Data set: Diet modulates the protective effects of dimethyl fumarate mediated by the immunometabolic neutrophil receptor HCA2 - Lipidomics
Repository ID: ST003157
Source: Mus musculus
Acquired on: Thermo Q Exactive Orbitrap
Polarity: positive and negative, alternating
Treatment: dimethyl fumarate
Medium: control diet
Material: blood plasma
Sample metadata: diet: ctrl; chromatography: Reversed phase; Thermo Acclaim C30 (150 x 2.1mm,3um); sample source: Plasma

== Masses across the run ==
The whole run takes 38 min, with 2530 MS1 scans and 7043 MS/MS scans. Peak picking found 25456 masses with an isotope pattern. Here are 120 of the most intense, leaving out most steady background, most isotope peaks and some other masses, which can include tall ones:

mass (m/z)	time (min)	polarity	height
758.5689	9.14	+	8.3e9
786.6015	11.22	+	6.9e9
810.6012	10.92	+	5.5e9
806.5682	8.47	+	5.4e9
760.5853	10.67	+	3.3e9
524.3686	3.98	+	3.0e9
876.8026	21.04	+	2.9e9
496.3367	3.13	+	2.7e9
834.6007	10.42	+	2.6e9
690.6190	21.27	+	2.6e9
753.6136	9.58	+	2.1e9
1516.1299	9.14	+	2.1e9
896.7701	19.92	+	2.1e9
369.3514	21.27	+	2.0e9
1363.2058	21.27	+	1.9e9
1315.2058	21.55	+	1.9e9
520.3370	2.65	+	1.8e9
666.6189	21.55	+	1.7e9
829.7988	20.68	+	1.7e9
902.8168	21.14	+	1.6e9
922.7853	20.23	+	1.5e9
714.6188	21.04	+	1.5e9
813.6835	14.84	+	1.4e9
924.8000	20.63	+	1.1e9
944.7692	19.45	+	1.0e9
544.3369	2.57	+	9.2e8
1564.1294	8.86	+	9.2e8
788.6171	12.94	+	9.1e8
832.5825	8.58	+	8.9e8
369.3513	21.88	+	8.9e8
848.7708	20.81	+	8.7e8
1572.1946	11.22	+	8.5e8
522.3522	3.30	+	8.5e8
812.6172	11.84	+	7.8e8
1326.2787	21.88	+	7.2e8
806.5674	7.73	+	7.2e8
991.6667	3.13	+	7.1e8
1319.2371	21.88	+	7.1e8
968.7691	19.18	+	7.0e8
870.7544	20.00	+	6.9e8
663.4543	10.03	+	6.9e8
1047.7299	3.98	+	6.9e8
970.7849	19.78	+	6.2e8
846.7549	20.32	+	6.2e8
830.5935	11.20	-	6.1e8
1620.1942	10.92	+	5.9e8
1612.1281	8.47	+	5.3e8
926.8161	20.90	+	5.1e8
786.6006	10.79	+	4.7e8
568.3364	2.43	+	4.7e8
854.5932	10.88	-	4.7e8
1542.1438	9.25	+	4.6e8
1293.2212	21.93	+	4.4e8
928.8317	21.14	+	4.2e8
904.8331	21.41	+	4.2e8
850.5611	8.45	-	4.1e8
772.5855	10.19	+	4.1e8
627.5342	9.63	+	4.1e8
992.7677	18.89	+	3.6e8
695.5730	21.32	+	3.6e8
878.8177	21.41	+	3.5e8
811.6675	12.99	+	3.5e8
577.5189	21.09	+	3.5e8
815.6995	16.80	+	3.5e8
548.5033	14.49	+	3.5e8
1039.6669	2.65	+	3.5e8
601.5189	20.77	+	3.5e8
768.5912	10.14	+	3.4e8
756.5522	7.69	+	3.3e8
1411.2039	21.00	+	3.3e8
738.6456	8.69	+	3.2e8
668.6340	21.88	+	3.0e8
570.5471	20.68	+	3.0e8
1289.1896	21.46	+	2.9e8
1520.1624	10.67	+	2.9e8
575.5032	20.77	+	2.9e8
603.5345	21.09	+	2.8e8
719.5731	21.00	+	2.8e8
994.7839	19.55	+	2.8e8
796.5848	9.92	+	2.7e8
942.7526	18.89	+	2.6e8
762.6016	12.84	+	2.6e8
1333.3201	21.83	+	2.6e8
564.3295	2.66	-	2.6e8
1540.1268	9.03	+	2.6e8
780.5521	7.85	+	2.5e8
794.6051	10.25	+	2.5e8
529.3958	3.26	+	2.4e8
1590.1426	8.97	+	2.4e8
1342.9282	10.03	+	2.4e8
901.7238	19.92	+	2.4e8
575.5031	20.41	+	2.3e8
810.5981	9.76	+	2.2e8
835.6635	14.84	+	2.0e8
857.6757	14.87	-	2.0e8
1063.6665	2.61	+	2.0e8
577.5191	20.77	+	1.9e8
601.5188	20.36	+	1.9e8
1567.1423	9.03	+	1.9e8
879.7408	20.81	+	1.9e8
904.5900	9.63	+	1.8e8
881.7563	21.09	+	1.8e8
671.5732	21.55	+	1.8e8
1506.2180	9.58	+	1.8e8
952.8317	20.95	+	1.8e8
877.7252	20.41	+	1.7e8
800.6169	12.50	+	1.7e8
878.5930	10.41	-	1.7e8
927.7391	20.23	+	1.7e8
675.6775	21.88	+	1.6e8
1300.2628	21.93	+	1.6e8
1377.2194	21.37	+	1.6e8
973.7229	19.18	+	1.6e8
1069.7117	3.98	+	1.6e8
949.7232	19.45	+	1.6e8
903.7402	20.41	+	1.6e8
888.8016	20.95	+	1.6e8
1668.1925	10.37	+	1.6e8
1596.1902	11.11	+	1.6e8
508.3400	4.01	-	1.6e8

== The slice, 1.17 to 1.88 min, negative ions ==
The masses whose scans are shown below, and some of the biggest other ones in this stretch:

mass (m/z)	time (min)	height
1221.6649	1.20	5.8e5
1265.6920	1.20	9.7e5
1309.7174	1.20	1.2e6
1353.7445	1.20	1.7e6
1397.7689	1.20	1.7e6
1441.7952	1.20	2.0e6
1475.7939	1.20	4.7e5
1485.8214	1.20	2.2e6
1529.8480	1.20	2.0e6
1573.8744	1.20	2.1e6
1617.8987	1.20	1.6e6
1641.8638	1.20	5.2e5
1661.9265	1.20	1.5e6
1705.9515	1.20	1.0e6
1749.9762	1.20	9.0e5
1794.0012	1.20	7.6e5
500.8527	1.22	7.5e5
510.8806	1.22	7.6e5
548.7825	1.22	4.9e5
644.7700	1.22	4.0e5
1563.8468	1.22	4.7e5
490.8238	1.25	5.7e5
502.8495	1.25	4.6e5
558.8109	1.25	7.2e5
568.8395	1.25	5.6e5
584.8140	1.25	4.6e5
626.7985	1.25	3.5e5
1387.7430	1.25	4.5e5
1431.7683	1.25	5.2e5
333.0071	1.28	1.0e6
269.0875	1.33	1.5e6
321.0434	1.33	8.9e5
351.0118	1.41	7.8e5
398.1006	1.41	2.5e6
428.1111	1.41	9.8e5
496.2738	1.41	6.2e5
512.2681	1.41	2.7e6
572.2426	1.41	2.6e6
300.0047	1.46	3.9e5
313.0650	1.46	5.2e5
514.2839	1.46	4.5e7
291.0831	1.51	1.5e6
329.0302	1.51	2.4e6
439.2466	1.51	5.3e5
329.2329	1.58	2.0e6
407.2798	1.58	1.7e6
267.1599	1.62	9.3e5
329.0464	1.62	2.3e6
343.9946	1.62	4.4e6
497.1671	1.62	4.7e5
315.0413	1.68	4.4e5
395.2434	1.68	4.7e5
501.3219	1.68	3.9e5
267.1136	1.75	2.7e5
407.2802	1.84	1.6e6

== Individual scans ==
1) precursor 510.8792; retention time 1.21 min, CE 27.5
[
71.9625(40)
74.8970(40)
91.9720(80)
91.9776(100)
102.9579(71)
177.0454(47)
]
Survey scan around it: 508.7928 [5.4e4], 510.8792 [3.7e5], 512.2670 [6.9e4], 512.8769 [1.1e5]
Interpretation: Reads as inorganic or metal-containing ion. (p = 0.80)

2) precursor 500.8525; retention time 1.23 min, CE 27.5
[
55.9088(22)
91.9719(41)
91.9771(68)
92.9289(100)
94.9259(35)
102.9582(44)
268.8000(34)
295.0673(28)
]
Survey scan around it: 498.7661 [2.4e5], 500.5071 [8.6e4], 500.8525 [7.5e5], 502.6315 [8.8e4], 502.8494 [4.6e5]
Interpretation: Reads as inorganic or metal-containing ion. (p = 0.80)

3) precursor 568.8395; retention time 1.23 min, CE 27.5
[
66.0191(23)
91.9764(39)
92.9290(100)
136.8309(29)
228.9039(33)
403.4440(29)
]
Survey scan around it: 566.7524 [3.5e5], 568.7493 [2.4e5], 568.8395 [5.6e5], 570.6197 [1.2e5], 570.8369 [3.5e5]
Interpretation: Reads as inorganic or metal-containing ion. (p = 0.65)

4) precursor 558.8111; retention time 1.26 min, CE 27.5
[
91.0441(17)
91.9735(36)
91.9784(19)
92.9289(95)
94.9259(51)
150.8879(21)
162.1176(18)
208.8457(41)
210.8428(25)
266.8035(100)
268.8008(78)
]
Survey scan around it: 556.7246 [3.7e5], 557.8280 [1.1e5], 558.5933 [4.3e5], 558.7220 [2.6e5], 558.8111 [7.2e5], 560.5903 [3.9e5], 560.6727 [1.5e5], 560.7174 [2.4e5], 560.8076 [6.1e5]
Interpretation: Reads as inorganic or metal-containing ion. (p = 0.80)

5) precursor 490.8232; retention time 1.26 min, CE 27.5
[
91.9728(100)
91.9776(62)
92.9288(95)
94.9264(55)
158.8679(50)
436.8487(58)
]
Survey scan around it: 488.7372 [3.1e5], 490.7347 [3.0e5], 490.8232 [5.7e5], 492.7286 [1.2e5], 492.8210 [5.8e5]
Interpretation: Reads as inorganic or metal-containing ion. (p = 0.80)

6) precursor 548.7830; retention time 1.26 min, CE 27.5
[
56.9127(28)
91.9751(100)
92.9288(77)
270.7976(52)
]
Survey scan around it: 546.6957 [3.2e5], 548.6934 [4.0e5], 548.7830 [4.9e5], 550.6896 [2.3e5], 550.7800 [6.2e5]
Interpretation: Reads as inorganic or metal-containing ion. (p = 0.65)

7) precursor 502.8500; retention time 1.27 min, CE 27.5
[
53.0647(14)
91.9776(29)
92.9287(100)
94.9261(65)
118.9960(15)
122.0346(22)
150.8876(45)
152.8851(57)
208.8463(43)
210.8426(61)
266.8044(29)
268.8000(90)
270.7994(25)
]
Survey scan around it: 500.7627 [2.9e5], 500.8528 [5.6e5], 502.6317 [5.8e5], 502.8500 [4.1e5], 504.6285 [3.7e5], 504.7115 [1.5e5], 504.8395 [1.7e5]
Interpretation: Reads as inorganic or metal-containing ion. (p = 0.80) The spectrum may be mixed.

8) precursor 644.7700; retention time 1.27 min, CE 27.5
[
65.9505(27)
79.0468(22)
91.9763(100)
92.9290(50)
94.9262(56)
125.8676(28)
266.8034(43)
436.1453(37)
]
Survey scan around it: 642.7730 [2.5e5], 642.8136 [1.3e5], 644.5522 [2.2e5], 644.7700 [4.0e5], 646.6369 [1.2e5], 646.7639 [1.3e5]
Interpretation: Reads as inorganic or metal-containing ion. (p = 0.65)

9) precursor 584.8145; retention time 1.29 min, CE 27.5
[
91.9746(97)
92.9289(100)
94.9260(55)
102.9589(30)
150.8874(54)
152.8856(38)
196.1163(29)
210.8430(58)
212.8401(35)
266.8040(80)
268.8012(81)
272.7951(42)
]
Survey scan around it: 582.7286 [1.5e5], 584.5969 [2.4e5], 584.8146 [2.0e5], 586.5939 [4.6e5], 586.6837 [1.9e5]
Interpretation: Reads as inorganic or metal-containing ion. (p = 0.80) The spectrum may be mixed.

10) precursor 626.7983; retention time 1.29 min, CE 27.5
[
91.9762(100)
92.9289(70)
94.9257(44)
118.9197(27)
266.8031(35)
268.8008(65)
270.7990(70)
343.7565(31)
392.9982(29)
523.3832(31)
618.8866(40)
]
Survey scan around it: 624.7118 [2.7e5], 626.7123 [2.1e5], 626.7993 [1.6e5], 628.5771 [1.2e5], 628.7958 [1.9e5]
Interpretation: Reads as inorganic or metal-containing ion. (p = 0.65) The spectrum may be mixed.

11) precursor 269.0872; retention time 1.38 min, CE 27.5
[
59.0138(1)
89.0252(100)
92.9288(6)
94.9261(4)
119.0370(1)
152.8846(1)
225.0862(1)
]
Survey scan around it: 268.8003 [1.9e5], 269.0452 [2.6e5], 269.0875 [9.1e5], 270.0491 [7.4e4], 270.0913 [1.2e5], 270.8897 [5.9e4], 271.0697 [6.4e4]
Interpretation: Best ion formula, uncertain: C9H17O9-. (p = 0.83).
Assigned peaks:
89.0252 C3H5O3- loss of C6H12O6

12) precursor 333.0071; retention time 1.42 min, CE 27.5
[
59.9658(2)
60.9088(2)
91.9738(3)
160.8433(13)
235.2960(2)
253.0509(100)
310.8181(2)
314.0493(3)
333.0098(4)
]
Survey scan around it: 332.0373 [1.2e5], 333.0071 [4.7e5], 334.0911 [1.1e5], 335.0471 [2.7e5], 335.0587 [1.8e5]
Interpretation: Best ion formula, uncertain: C15H9O7S-. (p = 0.65).
Ranked candidates for C15H10O7S [M-H]-:
0.22 (5-hydroxy-4-oxo-2-phenylchromen-7-yl) hydrogen sulfate, O=c1cc(-c2ccccc2)oc2cc(OS(=O)(=O)O)cc(O)c12
0.07 [3-(4-hydroxyphenyl)-4-oxochromen-7-yl] hydrogen sulfate, O=c1c(-c2ccc(O)cc2)coc2cc(OS(=O)(=O)O)ccc12
0.04 Daidzein 4'-sulfate, O=c1c(-c2ccc(OS(=O)(=O)O)cc2)coc2cc(O)ccc12
0.67 something else
Assigned peaks:
253.0509 C15H9O4- loss of SO3
333.0098 C15H9O7S- precursor

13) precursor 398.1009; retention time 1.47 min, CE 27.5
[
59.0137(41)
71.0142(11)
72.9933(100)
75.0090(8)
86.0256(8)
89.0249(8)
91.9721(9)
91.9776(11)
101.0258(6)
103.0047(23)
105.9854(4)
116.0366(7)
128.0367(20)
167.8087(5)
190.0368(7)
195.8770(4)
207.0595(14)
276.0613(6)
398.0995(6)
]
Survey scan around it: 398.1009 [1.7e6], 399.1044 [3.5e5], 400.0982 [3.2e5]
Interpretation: Small ions: 116.0366 C4H6NO3-, 103.0047 C3H3O4-, 89.0249 C3H5O3-, 86.0256 C3H4NO2-, 75.0090 C2H3O3-, 72.9933 C2HO3-, 71.0142 C3H3O2-, 59.0137 C2H3O2-.

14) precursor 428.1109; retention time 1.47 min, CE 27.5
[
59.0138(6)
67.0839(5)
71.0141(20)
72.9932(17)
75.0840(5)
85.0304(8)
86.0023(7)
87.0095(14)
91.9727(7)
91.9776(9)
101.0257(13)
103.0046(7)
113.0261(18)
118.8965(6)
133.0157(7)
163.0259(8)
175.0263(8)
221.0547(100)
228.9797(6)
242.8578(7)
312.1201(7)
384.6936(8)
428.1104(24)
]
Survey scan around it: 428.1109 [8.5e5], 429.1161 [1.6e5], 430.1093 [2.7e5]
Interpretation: Small ions: 103.0046 C3H3O4-, 87.0095 C3H3O3-, 85.0304 C4H5O2-, 72.9932 C2HO3-, 71.0141 C3H3O2-, 59.0138 C2H3O2-.

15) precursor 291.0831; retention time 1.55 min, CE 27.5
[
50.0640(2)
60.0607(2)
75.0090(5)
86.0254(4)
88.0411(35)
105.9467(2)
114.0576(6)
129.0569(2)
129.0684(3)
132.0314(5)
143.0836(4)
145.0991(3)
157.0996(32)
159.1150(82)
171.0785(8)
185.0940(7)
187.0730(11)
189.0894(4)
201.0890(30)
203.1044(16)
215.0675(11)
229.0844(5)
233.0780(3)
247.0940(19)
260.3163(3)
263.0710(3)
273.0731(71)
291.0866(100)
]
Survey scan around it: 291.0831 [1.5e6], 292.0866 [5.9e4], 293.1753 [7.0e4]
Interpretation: Putatively EDTA (C10H16N2O8, [M-H]-): O=C(O)CN(CCN(CC(=O)O)CC(=O)O)CC(=O)O. (Organic acids and derivatives / Carboxylic acids and derivatives).
Assigned peaks:
75.0090 C2H3O3-
86.0254 C3H4NO2-
88.0411 C3H6NO2-
114.0576 C5H8NO2- loss of C5H7NO6
132.0314 C4H6NO4- loss of C6H9NO4
143.0836 C6H11N2O2- loss of C4H4O6
145.0991 C6H13N2O2- loss of C4H2O6
157.0996 C7H13N2O2- loss of C3H2O6
159.1150 C7H15N2O2- loss of C3O6
171.0785 C7H11N2O3- loss of C3H4O5
185.0940 C8H13N2O3- loss of C2H2O5
187.0730 C7H11N2O4- loss of C3H4O4
189.0894 C7H13N2O4- loss of C3H2O4
201.0890 C8H13N2O4- loss of C2H2O4
203.1044 C8H15N2O4- loss of C2O4
215.0675 C8H11N2O5- loss of C2H4O3
229.0844 C9H13N2O5- loss of CH2O3
233.0780 C8H13N2O6- loss of C2H2O2
247.0940 C9H15N2O6- loss of CO2
273.0731 C10H13N2O7- loss of H2O
291.0866 C10H15N2O8- precursor

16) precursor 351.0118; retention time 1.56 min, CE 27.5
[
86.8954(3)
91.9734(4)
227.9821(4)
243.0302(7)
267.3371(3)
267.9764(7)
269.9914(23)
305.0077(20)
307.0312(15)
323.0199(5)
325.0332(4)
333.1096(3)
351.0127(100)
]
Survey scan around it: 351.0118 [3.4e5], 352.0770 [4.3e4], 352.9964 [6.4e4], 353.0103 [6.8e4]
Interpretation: The ion is C16H8NaO8-. This ion alone may not settle the call.

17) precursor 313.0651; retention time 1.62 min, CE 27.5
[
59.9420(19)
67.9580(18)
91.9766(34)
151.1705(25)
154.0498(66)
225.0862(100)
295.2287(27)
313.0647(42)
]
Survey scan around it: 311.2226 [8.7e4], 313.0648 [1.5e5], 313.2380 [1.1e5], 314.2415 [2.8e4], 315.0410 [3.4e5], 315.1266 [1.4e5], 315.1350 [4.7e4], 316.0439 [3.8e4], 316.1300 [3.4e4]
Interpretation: Appears at about the same time as scan 15, and the two masses fit one molecule, C10H16N2O8, as [M-H]- there and [M+Na-2H]- here. [M+Na-2H]- of C10H16N2O8, probably EDTA, O=C(O)CN(CCN(CC(=O)O)CC(=O)O)CC(=O)O. (p = 0.85). Likely class: Carboxylic acids and derivatives. This ion alone may not settle the call.
Assigned peaks:
154.0498 C5H9NNaO3- loss of C5H5NO5
225.0862 C8H14N2NaO4- loss of C2O4
313.0647 C10H14N2NaO8- precursor

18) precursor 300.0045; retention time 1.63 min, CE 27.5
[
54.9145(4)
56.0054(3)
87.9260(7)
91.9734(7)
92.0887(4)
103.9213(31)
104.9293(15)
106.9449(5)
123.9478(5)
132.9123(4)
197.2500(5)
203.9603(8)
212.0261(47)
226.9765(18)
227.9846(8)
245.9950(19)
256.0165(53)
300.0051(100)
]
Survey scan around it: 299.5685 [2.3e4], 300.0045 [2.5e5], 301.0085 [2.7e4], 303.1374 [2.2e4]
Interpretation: Reads as inorganic or metal-containing ion. (p = 0.80)

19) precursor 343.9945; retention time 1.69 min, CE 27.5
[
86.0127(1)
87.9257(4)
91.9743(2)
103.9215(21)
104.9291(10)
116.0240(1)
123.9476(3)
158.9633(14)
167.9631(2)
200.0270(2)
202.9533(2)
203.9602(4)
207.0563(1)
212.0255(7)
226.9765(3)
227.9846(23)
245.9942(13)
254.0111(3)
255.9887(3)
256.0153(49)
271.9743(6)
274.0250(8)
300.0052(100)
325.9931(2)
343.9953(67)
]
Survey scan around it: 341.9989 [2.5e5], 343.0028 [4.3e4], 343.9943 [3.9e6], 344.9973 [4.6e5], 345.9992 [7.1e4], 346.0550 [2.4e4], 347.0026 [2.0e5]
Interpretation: Neutral losses: CO2 to 300.0052.

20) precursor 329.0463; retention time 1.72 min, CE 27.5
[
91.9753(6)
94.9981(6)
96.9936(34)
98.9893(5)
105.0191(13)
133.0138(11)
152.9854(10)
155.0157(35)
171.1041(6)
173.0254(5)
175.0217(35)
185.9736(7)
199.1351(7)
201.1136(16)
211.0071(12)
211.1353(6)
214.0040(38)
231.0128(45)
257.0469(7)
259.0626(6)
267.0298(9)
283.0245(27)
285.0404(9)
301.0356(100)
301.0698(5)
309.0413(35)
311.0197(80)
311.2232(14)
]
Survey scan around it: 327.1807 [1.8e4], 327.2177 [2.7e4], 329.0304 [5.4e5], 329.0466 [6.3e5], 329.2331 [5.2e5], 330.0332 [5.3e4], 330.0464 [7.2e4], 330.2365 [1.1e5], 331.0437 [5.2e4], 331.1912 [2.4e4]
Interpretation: Neutral losses: HF to 309.0413. Small ions: 105.0191 C3H5O4-. The spectrum may be mixed.

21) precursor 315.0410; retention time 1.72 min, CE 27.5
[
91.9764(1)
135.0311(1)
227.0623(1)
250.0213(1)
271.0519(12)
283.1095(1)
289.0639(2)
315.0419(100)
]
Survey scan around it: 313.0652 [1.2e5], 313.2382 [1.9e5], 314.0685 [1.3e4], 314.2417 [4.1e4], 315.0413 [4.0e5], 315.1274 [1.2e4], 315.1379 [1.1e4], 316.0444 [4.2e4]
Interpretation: Neutral losses: CO2 to 271.0519. Tentative formulas, best first: C10H11N4O6S- 0.22.

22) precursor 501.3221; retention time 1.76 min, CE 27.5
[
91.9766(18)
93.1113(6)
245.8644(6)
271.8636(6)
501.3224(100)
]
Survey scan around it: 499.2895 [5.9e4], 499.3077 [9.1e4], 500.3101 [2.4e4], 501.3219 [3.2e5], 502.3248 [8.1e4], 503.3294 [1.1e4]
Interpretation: Best ion formula, uncertain: C30H45O6-.

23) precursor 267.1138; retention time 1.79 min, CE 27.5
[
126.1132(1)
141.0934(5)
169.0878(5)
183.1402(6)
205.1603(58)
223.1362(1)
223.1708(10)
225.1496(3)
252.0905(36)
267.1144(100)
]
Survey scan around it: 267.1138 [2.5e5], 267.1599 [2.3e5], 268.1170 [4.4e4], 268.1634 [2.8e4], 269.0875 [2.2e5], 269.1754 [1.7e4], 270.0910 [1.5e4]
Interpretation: Best ion formula, uncertain: C16H15N2O2-.

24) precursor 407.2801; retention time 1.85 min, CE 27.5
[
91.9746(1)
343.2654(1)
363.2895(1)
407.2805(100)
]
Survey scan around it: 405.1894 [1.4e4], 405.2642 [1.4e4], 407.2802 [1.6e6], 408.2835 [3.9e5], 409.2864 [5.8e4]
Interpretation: [M-H]- of C24H40O5; a weak lead is cholic acid, CC(CCC(=O)O)C1CCC2C3C(O)CC4CC(O)CCC4(C)C3CC(O)C12C or something close to it. (p = 0.61). Likely class: Steroids and steroid derivatives.
Ranked candidates for C24H40O5 [M-H]-:
0.38 cholic acid, CC(CCC(=O)O)C1CCC2C3C(O)CC4CC(O)CCC4(C)C3CC(O)C12C
0.12 1,3,12-Trihydroxycholan-24-oic acid, CC(CCC(=O)O)C1CCC2C3CCC4CC(O)CC(O)C4(C)C3CC(O)C12C
0.04 1beta,3alpha,7alpha-Trihydroxy-5beta-cholan-24-oic Acid, CC(CCC(=O)O)C1CCC2C3C(O)CC4CC(O)CC(O)C4(C)C3CCC12C
0.04 3a,7a,14a-(OH)3-5b-cholanic acid, CC(CCC(=O)O)C1CCC2(O)C3C(O)CC4CC(O)CCC4(C)C3CCC12C
0.04 CC(CCC(=O)O)C1CC(O)C2C3CCC4CC(O)CCC4(C)C3C(O)CC12C
0.38 something else
Assigned peaks:
343.2654 C23H35O2- loss of CH2O2 + H2O
363.2895 C23H39O3- loss of CO2
407.2805 C24H39O5- precursor

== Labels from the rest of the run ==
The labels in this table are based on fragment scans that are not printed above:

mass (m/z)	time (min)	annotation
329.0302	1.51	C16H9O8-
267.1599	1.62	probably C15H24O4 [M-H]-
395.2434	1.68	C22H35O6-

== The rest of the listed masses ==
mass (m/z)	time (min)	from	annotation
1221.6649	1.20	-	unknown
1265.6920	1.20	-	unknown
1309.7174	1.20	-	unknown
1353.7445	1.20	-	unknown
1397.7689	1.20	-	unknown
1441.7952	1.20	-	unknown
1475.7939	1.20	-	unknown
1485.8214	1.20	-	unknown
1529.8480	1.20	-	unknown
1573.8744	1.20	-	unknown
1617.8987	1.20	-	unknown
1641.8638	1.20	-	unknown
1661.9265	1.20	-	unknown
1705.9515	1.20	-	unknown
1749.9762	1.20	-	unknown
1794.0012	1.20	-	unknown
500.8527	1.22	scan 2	probably an inorganic or metal-containing ion
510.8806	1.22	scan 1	probably an inorganic or metal-containing ion
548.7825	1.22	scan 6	probably an inorganic or metal-containing ion
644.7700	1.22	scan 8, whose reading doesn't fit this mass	unknown
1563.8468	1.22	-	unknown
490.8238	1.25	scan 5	probably an inorganic or metal-containing ion
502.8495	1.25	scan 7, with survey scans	probably an isotope peak of 500.8527
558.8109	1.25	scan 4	probably an inorganic or metal-containing ion
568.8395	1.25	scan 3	probably an inorganic or metal-containing ion
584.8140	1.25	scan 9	probably an inorganic or metal-containing ion
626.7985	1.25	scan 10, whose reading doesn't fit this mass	unknown
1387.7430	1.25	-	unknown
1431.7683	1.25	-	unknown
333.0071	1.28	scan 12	tentatively C15H9O7S-
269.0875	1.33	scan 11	tentatively C9H17O9-
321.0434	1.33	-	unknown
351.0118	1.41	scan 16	probably C16H8NaO8-
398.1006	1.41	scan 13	unknown
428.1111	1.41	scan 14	unknown
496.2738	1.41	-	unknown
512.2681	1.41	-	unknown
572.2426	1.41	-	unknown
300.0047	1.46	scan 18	probably an inorganic or metal-containing ion
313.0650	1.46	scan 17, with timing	probably [M+Na-2H]- of the molecule that gives 291.0831 (putatively EDTA), usually a lab contaminant
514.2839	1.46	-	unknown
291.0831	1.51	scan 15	putatively EDTA, C10H16N2O8 [M-H]-, usually a lab contaminant
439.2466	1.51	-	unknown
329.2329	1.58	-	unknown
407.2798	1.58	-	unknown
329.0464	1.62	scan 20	unknown
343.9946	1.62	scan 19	unknown
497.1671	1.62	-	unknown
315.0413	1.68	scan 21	unknown
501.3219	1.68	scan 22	tentatively C30H45O6-
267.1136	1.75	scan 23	tentatively C16H15N2O2-
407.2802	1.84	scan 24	tentatively cholic acid or an isomer, C24H40O5 [M-H]-

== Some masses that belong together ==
- At 1.51 min, 2 masses probably come from one molecule, putatively EDTA (C10H16N2O8), usually a lab contaminant: 291.0831 [M-H]- and 313.0650 [M+Na-2H]-.